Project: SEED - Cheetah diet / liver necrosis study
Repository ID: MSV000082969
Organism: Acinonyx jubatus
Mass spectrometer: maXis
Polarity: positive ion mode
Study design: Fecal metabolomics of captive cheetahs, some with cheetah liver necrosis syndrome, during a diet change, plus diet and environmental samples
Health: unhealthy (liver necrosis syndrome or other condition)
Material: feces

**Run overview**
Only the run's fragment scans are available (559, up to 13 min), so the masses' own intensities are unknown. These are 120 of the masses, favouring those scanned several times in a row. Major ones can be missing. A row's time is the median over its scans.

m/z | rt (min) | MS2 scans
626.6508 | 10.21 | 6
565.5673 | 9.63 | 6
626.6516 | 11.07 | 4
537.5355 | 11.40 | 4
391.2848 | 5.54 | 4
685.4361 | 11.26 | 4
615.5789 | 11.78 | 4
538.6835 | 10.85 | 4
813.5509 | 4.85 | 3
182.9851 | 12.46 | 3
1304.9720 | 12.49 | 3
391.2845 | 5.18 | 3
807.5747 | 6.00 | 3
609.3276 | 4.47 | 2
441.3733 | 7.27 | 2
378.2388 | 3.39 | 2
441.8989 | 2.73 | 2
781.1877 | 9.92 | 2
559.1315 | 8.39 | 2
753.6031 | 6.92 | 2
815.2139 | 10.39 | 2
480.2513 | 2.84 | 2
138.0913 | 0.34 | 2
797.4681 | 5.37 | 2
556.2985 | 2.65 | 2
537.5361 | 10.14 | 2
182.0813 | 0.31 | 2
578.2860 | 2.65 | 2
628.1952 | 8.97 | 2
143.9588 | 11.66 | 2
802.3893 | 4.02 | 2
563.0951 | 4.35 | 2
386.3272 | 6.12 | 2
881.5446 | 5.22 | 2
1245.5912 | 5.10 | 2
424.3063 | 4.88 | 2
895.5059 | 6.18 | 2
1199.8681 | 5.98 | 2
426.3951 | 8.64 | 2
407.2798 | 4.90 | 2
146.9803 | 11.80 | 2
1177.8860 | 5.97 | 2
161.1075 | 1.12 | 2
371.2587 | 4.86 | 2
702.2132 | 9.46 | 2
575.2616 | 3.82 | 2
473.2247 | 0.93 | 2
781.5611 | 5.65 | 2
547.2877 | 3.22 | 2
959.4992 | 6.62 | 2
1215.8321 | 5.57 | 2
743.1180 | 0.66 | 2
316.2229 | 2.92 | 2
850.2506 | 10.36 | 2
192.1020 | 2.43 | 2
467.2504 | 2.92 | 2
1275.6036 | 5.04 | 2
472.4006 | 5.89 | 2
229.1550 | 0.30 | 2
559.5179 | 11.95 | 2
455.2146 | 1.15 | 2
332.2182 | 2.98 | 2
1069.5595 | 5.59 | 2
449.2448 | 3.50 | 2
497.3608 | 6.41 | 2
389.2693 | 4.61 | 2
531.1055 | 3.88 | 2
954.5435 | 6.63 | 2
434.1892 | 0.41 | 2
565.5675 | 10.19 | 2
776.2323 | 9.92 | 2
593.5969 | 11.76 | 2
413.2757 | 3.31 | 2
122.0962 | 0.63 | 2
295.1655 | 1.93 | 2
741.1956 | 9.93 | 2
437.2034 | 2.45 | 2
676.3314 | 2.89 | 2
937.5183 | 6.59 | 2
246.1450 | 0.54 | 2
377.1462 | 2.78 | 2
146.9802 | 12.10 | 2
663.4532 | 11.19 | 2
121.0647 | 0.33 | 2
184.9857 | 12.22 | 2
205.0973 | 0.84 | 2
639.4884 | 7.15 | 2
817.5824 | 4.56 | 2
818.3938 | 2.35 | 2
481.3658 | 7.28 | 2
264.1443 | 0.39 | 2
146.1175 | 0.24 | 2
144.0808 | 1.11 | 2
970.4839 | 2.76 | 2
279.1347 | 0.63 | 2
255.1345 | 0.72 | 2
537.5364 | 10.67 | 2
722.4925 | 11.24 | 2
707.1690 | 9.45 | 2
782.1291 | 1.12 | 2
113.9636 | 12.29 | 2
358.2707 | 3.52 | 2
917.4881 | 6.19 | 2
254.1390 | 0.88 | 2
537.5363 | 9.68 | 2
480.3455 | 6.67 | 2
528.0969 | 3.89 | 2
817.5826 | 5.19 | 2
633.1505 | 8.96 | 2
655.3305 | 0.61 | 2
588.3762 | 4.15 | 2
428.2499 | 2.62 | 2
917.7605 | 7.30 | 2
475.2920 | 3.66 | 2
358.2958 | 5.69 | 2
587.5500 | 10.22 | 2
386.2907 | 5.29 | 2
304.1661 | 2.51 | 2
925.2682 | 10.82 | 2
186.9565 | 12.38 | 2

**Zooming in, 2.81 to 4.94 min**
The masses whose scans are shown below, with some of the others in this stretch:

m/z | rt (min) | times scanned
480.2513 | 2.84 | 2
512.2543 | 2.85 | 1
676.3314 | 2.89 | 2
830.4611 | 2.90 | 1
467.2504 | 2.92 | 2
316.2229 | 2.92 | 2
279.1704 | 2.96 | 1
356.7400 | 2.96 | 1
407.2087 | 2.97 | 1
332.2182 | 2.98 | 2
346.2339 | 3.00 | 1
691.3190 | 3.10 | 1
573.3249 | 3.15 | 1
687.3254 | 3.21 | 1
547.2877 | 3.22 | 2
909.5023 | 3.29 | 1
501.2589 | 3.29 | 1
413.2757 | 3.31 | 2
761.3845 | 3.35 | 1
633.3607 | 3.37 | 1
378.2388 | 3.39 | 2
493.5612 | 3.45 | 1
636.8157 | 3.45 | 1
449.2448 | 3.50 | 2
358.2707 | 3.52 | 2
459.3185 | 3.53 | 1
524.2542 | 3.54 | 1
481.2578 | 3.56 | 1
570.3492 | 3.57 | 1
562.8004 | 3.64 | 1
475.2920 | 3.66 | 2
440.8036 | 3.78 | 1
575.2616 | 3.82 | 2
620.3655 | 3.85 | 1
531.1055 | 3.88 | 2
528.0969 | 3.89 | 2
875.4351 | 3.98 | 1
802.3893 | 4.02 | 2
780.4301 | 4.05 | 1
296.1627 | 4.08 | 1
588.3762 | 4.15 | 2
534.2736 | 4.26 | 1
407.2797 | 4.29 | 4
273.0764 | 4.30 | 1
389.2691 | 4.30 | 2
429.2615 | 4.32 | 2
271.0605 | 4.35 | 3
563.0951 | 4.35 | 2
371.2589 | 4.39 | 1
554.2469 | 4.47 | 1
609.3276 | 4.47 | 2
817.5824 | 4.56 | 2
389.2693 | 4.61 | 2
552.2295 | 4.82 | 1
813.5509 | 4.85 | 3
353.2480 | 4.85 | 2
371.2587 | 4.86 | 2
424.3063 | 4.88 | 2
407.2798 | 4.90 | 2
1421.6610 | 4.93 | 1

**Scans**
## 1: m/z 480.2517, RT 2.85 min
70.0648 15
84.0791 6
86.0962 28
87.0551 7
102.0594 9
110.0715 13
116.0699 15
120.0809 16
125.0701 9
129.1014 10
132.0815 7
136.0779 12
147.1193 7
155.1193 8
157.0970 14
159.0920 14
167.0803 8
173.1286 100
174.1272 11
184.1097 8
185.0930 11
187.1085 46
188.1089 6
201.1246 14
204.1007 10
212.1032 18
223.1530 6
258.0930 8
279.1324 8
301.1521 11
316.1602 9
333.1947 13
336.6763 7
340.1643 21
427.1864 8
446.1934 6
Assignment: By mass alone: 174.1272 C12H16N+, 173.1286 C8H17N2O2+, 159.0920 C10H11N2+, 157.0970 C7H13N2O2+, 120.0809 C8H10N+, 110.0715 C5H8N3+, 87.0551 C3H7N2O+, 86.0962 C5H12N+, 70.0648 C4H8N+. Possible markers: 120.0809 (phenylalanine immonium), 86.0962 (leucine or isoleucine immonium). Formula: undetermined. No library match.

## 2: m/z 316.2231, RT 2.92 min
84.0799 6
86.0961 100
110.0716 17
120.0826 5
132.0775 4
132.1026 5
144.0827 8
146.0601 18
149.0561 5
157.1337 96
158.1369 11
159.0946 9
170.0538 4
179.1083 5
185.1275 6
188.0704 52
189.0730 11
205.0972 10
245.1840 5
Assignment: Best ion formula, uncertain: C15H30N3O4+. This scan alone may not settle the call.
Peak assignments:
84.0799 C5H10N+
86.0961 C5H12N+
110.0716 C5H8N3+
132.0775 C4H10N3O2+
132.1026 C6H14NO2+
146.0601 C9H8NO+
149.0561 C4H9N2O4+
157.1337 C8H17N2O+

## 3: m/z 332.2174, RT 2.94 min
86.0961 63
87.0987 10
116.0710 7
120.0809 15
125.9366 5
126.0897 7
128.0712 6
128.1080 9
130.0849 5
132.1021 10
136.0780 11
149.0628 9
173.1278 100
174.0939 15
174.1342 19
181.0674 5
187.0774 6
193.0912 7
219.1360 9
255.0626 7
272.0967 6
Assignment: C15H30N3O5+; most likely C15H29N3O5 as [M+H]+. No structure assigned. This scan alone may not settle the call.
Peak assignments:
86.0961 C5H12N+
116.0710 C5H10NO2+
120.0809 C8H10N+
128.0712 C6H10NO2+
128.1080 C7H14NO+
132.1021 C6H14NO2+
173.1278 C8H17N2O2+
Possible structures for C15H29N3O5 [M+H]+ (probability):
8% Val-Thr-Ile, CCC(C)C(NC(=O)C(NC(=O)C(N)C(C)C)C(C)O)C(=O)O
3% Val-Thr-Leu, CC(C)CC(NC(=O)C(NC(=O)C(N)C(C)C)C(C)O)C(=O)O
89% other

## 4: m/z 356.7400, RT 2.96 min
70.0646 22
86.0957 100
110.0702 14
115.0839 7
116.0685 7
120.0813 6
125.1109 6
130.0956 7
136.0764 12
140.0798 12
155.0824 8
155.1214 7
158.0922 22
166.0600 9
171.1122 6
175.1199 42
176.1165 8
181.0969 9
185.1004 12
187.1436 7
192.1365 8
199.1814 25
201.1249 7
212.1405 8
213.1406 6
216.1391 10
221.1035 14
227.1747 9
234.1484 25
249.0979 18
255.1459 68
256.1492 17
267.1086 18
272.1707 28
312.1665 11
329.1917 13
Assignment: By mass alone: 120.0813 C8H10N+, 70.0646 C4H8N+. Possible markers: 70.0646 (proline immonium). Formula: undetermined. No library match.

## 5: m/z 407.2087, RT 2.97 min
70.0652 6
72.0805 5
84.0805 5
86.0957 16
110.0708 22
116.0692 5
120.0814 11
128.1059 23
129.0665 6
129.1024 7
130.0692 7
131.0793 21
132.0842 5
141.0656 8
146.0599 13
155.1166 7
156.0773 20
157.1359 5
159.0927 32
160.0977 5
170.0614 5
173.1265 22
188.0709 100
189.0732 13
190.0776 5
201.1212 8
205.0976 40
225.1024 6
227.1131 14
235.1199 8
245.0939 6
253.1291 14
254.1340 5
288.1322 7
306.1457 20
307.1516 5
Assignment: By mass alone: 141.0656 C6H9N2O2+, 129.1024 C6H13N2O+, 120.0814 C8H10N+, 110.0708 C5H8N3+, 72.0805 C4H10N+, 70.0652 C4H8N+. Possible markers: 110.0708 (histidine immonium). Formula: undetermined. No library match.

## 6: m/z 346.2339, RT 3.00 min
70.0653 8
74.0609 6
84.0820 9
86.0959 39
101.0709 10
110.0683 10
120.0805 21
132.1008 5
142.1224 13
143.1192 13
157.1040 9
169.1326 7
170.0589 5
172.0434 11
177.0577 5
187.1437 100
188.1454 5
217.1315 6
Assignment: C16H32N3O5+; most likely C16H31N3O5 as [M+H]+. No structure assigned. Class: Polypeptides.
Peak assignments:
70.0653 C4H8N+
74.0609 C3H8NO+
86.0959 C5H12N+
101.0709 C4H9N2O+
120.0805 C8H10N+
142.1224 C8H16NO+
169.1326 C9H17N2O+
187.1437 C9H19N2O2+
Possible structures for C16H31N3O5 [M+H]+ (probability):
10% Thr-Ile-Leu, CCC(C)C(NC(=O)C(N)C(C)O)C(=O)NC(CC(C)C)C(=O)O
8% Thr-Ile-Ile, CCC(C)C(NC(=O)C(NC(=O)C(N)C(C)O)C(C)CC)C(=O)O
5% Thr-Leu-Ile, CCC(C)C(NC(=O)C(CC(C)C)NC(=O)C(N)C(C)O)C(=O)O
4% Thr-Leu-Leu, CC(C)CC(NC(=O)C(CC(C)C)NC(=O)C(N)C(C)O)C(=O)O
73% other

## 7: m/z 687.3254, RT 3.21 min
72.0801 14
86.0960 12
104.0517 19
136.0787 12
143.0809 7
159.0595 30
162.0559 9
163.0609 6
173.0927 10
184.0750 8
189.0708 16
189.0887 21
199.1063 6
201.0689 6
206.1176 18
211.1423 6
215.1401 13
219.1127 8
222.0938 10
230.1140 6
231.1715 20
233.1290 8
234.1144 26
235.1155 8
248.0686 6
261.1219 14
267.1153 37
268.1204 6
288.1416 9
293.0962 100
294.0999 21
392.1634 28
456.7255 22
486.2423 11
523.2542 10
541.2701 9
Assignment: By mass alone: 173.0927 C7H13N2O3+, 86.0960 C5H12N+. Formula: undetermined. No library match.

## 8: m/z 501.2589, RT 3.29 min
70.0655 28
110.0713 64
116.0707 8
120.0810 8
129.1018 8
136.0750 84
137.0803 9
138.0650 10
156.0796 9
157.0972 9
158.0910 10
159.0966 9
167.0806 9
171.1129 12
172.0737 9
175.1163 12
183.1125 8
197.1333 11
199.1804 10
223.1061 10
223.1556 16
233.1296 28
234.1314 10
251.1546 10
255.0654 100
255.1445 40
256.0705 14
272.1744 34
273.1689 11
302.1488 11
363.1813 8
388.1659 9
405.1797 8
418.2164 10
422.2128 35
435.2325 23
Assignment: By mass alone: 171.1129 C8H15N2O2+, 157.0972 C7H13N2O2+, 120.0810 C8H10N+, 116.0707 C5H10NO2+, 110.0713 C5H8N3+, 70.0655 C4H8N+. Possible markers: 110.0713 (histidine immonium), 70.0655 (proline immonium). Formula: undetermined. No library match.

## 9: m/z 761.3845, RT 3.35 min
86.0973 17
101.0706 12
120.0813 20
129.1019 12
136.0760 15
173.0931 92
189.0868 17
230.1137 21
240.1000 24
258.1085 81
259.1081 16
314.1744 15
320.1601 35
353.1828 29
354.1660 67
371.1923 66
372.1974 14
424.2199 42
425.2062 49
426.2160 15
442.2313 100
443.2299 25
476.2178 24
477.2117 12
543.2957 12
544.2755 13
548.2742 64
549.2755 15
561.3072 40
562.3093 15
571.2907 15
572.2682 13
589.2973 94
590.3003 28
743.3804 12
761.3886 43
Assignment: C35H53N8O11+; most likely C35H52N8O11 as [M+H]+. No structure assigned. Class: Polypeptides.
Peak assignments:
86.0973 C5H12N+
101.0706 C4H9N2O+
120.0813 C8H10N+
129.1019 C6H13N2O+
136.0760 C8H10NO+
173.0931 C7H13N2O3+
189.0868 C7H13N2O4+
230.1137 C9H16N3O4+
240.1000 C11H10N7+
258.1085 C10H16N3O5+
259.1081 C14H15N2O3+
314.1744 C19H24NO3+
320.1601 C16H22N3O4+
354.1660 C16H24N3O6+
424.2199 C19H30N5O6+
426.2160 C24H30N2O5+•
443.2299 C23H31N4O5+
476.2178 C27H30N3O5+
572.2682 C23H38N7O10+
589.2973 C28H41N6O8+
761.3886 C35H53N8O11+ (precursor)

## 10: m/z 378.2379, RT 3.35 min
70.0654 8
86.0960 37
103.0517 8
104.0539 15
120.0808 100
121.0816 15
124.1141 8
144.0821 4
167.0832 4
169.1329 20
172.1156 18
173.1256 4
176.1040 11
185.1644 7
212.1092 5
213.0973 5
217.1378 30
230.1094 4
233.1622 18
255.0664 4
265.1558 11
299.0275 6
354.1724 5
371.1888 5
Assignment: C20H32N3O4+; most likely C20H31N3O4 as [M+H]+. No structure assigned.
Peak assignments:
70.0654 C4H8N+
86.0960 C5H12N+
120.0808 C8H10N+
169.1329 C9H17N2O+
185.1644 C10H21N2O+
Possible structures for C20H31N3O4 [M+H]+ (probability):
6% Ile-Phe-Val, CCC(C)C(N)C(=O)NC(Cc1ccccc1)C(=O)NC(C(=O)O)C(C)C
5% Leu-Phe-Val, CC(C)CC(N)C(=O)NC(Cc1ccccc1)C(=O)NC(C(=O)O)C(C)C
89% other

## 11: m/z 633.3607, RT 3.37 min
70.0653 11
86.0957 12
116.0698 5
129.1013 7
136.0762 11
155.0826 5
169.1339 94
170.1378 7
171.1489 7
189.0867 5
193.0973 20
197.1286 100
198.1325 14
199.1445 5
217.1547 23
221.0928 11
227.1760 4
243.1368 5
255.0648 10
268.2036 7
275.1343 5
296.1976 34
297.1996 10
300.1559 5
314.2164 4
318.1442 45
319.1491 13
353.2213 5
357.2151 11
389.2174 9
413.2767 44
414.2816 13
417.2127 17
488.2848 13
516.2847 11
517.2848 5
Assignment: C31H49N6O8+; most likely C31H48N6O8 as [M+H]+. No structure assigned. Class: Polypeptides.
Peak assignments:
70.0653 C4H8N+
86.0957 C5H12N+
116.0698 C5H10NO2+
136.0762 C8H10NO+
155.0826 C7H11N2O2+
169.1339 C9H17N2O+
171.1489 C9H19N2O+
189.0867 C7H13N2O4+
193.0973 C10H13N2O2+
197.1286 C10H17N2O2+
199.1445 C10H19N2O2+
217.1547 C10H21N2O3+
221.0928 C11H13N2O3+
227.1760 C12H23N2O2+
255.0648 C15H11O4+
275.1343 C10H19N4O5+
296.1976 C15H26N3O3+
300.1559 C13H22N3O5+
318.1442 C16H20N3O4+
413.2767 C20H37N4O5+
417.2127 C21H29N4O5+
488.2848 C22H40N4O8+•
Possible structures for C31H48N6O8 [M+H]+ (probability):
22% CC(C)C(NC(=O)C(NC(=O)C(NC(=O)C1CCCN1C(=O)C(Cc1ccc(O)cc1)NC(=O)CN)C(C)C)C(C)C)C(=O)O (in silico)
78% other

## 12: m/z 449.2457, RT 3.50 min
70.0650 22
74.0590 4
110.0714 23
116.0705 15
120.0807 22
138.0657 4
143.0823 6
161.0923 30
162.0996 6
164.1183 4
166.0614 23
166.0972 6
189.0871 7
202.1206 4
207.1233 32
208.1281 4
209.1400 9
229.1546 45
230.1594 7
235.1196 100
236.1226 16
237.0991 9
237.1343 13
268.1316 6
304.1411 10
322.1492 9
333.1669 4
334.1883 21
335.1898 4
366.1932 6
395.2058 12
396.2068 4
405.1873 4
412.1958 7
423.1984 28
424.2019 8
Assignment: Likely magnesium adduct ion: MgC17H37N4O8+.

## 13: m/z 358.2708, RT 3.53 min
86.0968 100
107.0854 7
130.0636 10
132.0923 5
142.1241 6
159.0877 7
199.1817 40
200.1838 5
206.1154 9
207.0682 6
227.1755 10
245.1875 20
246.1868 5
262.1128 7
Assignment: C18H36N3O4+; most likely C18H35N3O4 as [M+H]+. No structure assigned. This scan alone may not settle the call.
Peak assignments:
86.0968 C5H12N+
107.0854 C8H11+
227.1755 C12H23N2O2+
Possible structures for C18H35N3O4 [M+H]+ (probability):
12% Leu-leu-leu, CC(C)CC(N)C(=O)NC(CC(C)C)C(=O)NC(CC(C)C)C(=O)O
3% Leu-Leu-Ile, CCC(C)C(NC(=O)C(CC(C)C)NC(=O)C(N)CC(C)C)C(=O)O
3% Ile-Ile-Ile, CCC(C)C(N)C(=O)NC(C(=O)NC(C(=O)O)C(C)CC)C(C)CC
82% other

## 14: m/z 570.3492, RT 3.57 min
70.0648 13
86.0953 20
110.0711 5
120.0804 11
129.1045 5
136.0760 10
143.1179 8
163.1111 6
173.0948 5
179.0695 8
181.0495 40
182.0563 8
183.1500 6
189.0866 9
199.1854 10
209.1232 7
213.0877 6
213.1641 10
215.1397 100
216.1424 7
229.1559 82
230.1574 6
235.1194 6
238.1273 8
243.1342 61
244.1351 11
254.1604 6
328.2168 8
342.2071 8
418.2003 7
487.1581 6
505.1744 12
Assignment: C27H48N5O8+; most likely C27H47N5O8 as [M+H]+. No structure assigned.
Peak assignments:
70.0648 C4H8N+
110.0711 C5H8N3+
120.0804 C8H10N+
136.0760 C8H10NO+
143.1179 C7H15N2O+
163.1111 C11H15O+
179.0695 C10H11O3+
181.0495 C9H9O4+
182.0563 C7H8N3O3+
183.1500 C10H19N2O+
189.0866 C7H13N2O4+
213.0877 C9H13N2O4+
213.1641 C16H21+
215.1397 C10H19N2O3+
235.1194 C11H15N4O2+
243.1342 C11H19N2O4+

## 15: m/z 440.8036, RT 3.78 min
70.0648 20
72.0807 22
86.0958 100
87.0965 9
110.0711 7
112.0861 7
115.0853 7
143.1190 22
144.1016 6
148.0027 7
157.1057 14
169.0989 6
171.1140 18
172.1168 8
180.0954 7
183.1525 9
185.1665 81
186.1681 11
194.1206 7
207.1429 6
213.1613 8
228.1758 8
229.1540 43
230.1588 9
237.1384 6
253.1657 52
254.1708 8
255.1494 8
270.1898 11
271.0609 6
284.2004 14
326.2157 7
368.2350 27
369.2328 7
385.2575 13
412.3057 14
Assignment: By mass alone: 110.0711 C5H8N3+, 72.0807 C4H10N+, 70.0648 C4H8N+. Possible markers: 70.0648 (proline immonium). Formula: undetermined. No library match.

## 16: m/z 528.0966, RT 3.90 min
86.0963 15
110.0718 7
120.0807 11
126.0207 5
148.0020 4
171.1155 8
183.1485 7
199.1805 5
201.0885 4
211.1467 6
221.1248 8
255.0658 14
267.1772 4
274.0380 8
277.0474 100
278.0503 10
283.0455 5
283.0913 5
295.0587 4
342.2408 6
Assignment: By mass alone: 120.0807 C8H10N+, 86.0963 C5H12N+. Formula: undetermined. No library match.

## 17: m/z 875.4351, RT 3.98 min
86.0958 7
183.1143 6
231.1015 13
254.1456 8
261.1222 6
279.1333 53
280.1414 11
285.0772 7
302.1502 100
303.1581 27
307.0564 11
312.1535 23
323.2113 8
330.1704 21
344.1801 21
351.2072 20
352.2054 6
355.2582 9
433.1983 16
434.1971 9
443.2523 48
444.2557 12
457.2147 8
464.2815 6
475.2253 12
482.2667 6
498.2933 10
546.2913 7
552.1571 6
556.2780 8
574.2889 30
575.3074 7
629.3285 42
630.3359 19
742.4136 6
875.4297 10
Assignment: Best ion formula, uncertain: C41H63N8O11S+.
Peak assignments:
86.0958 C5H12N+
254.1456 C7H20N5O5+
279.1333 C14H19N2O4+
280.1414 C12H18N5O3+
312.1535 C18H22N3S+
344.1801 C19H26N3OS+
742.4136 C37H56N7O9+
875.4297 C41H63N8O11S+ (precursor)

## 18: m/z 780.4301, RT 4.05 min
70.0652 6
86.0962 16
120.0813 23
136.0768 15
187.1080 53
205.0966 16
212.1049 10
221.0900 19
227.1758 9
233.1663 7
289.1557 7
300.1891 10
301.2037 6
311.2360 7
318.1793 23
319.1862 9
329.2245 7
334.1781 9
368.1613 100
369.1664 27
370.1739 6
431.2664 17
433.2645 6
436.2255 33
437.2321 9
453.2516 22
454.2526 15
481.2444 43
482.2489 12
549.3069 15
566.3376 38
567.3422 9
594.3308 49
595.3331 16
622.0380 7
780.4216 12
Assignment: C40H58N7O9+; most likely C40H57N7O9 as [M+H]+. No structure assigned. Class: Polypeptides.
Peak assignments:
70.0652 C4H8N+
86.0962 C5H12N+
120.0813 C8H10N+
187.1080 C8H15N2O3+
205.0966 C11H13N2O2+
227.1758 C12H23N2O2+
289.1557 C16H21N2O3+
319.1862 C14H27N2O6+
334.1781 C18H20N7+
431.2664 C23H35N4O4+
454.2526 C17H36N5O9+
566.3376 C36H44N3O3+
780.4216 C40H58N7O9+ (precursor)

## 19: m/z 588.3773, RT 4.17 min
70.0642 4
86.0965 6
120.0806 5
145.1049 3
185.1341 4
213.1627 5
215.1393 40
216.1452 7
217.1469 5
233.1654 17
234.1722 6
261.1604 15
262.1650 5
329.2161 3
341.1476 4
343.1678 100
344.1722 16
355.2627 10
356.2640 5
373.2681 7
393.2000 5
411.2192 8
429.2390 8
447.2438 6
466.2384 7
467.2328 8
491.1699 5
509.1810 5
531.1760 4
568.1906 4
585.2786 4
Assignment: C31H50N5O6+; most likely C31H49N5O6 as [M+H]+. No structure assigned.

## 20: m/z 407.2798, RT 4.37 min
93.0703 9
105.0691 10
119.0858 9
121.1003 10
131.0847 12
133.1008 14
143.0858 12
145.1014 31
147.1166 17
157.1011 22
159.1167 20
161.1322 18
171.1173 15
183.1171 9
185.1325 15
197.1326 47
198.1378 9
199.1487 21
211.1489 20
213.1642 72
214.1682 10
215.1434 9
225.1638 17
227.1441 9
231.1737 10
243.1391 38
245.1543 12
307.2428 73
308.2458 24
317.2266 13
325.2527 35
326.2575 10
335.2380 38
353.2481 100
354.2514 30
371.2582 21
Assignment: 3-alpha-7-beta-12-keto, C24H38O5, [M+H]+, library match (level 2). SMILES C12C(O)CC3CC(O)CCC3(C)C1CC(=O)C1(C)C(C(C)CCC(=O)O)CCC21. Belongs to Steroids and steroid derivatives.
Peak assignments:
105.0691 C8H9+
119.0858 C9H11+
121.1003 C9H13+
131.0847 C10H11+
133.1008 C10H13+
143.0858 C11H11+
145.1014 C11H13+
147.1166 C11H15+
157.1011 C12H13+
159.1167 C12H15+
161.1322 C12H17+
171.1173 C13H15+
183.1171 C14H15+
185.1325 C14H17+
197.1326 C15H17+
199.1487 C15H19+
211.1489 C16H19+
213.1642 C16H21+
215.1434 C15H19O+
231.1737 C16H23O+
245.1543 C16H21O2+
307.2428 C23H31+
317.2266 C24H29+
325.2527 C23H33O+
335.2380 C24H31O+
353.2481 C24H33O2+
371.2582 C24H35O3+

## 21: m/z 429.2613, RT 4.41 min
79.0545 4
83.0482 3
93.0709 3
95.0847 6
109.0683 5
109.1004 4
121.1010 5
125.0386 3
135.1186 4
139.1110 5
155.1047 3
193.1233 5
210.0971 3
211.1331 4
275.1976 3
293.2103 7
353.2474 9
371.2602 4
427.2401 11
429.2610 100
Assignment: Comes out with scan 20, and together they fit one molecule, C24H38O5, as [M+H]+ there and [M+Na]+ here. So this ion is probably C24H38NaO5+.
Peak assignments:
79.0545 C6H7+
83.0482 C5H7O+
95.0847 C7H11+
109.1004 C8H13+
121.1010 C9H13+
139.1110 C9H15O+
155.1047 C7H16NaO2+
193.1233 C12H17O2+
211.1331 C12H19O3+
275.1976 C16H28NaO2+
293.2103 C18H29O3+
353.2474 C24H33O2+
429.2610 C24H38NaO5+ (precursor)

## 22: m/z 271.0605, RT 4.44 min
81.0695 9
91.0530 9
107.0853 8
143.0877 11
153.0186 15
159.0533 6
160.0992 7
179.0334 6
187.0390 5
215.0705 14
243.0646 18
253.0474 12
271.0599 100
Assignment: Composition C15H11O5+; not identified further.

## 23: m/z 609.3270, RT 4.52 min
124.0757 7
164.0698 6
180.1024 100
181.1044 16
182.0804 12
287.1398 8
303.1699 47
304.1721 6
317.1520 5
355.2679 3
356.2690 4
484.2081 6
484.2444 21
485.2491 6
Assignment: C33H45N4O7+; most likely C33H44N4O7 as [M+H]+. No structure assigned. Class: Tetrapyrroles and derivatives.
Peak assignments:
124.0757 C7H10NO+
164.0698 C9H10NO2+
180.1024 C10H14NO2+
182.0804 C9H12NO3+
287.1398 C16H19N2O3+
303.1699 C17H23N2O3+
484.2081 C25H30N3O7+
484.2444 C26H34N3O6+

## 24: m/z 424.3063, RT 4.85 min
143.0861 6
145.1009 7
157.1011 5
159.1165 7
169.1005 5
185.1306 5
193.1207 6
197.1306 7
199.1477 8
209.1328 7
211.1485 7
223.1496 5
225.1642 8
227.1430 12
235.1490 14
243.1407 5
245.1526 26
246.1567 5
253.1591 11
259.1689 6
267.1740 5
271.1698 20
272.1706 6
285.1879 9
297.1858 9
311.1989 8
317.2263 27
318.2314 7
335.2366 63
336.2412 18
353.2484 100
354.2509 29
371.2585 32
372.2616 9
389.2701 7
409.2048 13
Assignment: Tentatively 7-Ketodeoxycholic acid, CC(CCC(=O)O)C1CCC2C3C(=O)CC4CC(O)CCC4(C)C3CC(O)C12C (C24H38O5, [M+NH4]+). Class: Steroids and steroid derivatives.
Peak assignments:
143.0861 C11H11+
145.1009 C11H13+
157.1011 C12H13+
159.1165 C12H15+
169.1005 C13H13+
199.1477 C15H19+
209.1328 C16H17+
211.1485 C16H19+
225.1642 C17H21+
227.1430 C16H19O+
335.2366 C24H31O+
353.2484 C24H33O2+
371.2585 C24H35O3+
389.2701 C24H37O4+
Possible structures for C24H38O5 [M+NH4]+ (probability):
66% 7-Ketodeoxycholic acid, CC(CCC(=O)O)C1CCC2C3C(=O)CC4CC(O)CCC4(C)C3CC(O)C12C
34% other

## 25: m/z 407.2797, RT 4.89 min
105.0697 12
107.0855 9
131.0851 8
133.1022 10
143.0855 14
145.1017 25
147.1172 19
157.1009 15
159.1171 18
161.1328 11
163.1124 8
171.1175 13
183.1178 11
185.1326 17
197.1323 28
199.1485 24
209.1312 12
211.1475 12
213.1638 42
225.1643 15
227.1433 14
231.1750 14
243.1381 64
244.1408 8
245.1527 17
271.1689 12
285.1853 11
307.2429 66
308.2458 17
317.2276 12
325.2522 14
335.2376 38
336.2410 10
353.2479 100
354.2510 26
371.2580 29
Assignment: Elutes with scan 24, and the two masses fit one molecule, C24H38O5, as [M+NH4]+ there and [M+H]+ here. Without that clue: Level 2: 3-alpha-7-beta-12-keto | C24H38O5 | [M+H]+ | OC1CCC2(C)C(C1)CC(O)C1C2CC(=O)C2(C)C(C(C)CCC(=O)O)CCC12. Belongs to Lipids and lipid-like molecules / Steroids and steroid derivatives.
Peak assignments:
105.0697 C8H9+
107.0855 C8H11+
131.0851 C10H11+
143.0855 C11H11+
145.1017 C11H13+
147.1172 C11H15+
157.1009 C12H13+
159.1171 C12H15+
161.1328 C12H17+
163.1124 C11H15O+
171.1175 C13H15+
183.1178 C14H15+
185.1326 C14H17+
197.1323 C15H17+
199.1485 C15H19+
211.1475 C16H19+
213.1638 C16H21+
231.1750 C16H23O+
245.1527 C16H21O2+
307.2429 C23H31+
317.2276 C24H29+
325.2522 C23H33O+
335.2376 C24H31O+
353.2479 C24H33O2+
371.2580 C24H35O3+

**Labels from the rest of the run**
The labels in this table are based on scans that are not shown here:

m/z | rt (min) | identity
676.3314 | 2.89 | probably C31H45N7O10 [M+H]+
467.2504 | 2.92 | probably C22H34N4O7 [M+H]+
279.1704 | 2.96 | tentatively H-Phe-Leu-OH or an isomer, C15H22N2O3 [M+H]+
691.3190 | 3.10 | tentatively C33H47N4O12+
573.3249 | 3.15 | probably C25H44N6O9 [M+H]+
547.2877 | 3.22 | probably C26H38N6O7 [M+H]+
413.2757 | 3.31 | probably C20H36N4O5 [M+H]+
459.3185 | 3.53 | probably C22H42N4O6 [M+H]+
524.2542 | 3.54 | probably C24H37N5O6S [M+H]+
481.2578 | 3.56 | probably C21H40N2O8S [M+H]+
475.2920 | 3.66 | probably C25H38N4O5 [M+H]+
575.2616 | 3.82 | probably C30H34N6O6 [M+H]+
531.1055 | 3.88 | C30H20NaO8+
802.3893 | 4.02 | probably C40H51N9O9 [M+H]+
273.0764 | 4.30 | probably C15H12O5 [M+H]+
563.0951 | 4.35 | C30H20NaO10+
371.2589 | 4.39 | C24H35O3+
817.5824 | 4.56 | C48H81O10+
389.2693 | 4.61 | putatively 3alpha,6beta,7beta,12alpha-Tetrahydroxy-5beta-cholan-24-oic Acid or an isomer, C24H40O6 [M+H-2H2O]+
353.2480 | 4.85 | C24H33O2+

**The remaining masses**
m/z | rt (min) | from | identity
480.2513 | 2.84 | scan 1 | not assigned
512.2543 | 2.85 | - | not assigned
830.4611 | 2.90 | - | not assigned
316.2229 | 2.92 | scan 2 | tentatively C15H30N3O4+
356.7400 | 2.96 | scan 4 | not assigned
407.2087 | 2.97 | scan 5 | not assigned
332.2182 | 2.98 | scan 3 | probably C15H29N3O5 [M+H]+
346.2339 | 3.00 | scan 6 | probably C16H31N3O5 [M+H]+
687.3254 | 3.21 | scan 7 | not assigned
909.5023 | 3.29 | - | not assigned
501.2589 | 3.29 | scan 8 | not assigned
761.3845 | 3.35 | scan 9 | probably C35H52N8O11 [M+H]+
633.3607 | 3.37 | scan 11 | probably C31H48N6O8 [M+H]+
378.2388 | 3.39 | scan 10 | probably C20H31N3O4 [M+H]+
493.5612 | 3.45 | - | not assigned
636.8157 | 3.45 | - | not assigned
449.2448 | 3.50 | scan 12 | probably a magnesium adduct ion
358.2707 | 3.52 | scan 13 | probably C18H35N3O4 [M+H]+
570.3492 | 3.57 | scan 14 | probably C27H47N5O8 [M+H]+
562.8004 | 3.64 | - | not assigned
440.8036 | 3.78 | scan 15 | not assigned
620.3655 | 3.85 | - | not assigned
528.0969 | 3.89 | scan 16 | not assigned
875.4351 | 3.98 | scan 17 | tentatively C41H63N8O11S+
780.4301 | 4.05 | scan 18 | probably C40H57N7O9 [M+H]+
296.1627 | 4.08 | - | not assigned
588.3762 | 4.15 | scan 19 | probably C31H49N5O6 [M+H]+
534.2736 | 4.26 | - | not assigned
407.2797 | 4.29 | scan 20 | putatively 3-alpha-7-beta-12-keto, C24H38O5 [M+H]+
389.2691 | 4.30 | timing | probably [M+H-H2O]+ of the molecule that gives 407.2797 (putatively 3-alpha-7-beta-12-keto)
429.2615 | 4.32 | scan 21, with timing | probably [M+Na]+ of the molecule that gives 407.2797 (putatively 3-alpha-7-beta-12-keto)
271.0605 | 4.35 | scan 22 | probably C15H11O5+
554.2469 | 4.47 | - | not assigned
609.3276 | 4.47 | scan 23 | probably C33H44N4O7 [M+H]+
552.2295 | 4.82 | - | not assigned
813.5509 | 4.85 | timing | probably [2M+H]+ of the molecule that gives 407.2798 (putatively 3-alpha-7-beta-12-keto)
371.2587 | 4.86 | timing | probably [M+H-2H2O]+ of the molecule that gives 407.2798 (putatively 3-alpha-7-beta-12-keto)
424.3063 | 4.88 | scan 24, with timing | tentatively 7-Ketodeoxycholic acid, C24H38O5 [M+NH4]+, though it may just be [M+NH4]+ of the molecule that gives 407.2798 (putatively 3-alpha-7-beta-12-keto)
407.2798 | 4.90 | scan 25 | putatively 3-alpha-7-beta-12-keto, C24H38O5 [M+H]+
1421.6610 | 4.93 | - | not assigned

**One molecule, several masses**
- At 4.29 min, 3 masses probably come from one molecule, putatively 3-alpha-7-beta-12-keto (C24H38O5): 407.2797 [M+H]+, 429.2615 [M+Na]+ and 389.2691 [M+H-H2O]+.
- At 4.90 min, 3 masses probably come from one molecule, putatively 3-alpha-7-beta-12-keto (C24H38O5): 407.2798 [M+H]+, 371.2587 [M+H-2H2O]+ and 813.5509 [2M+H]+.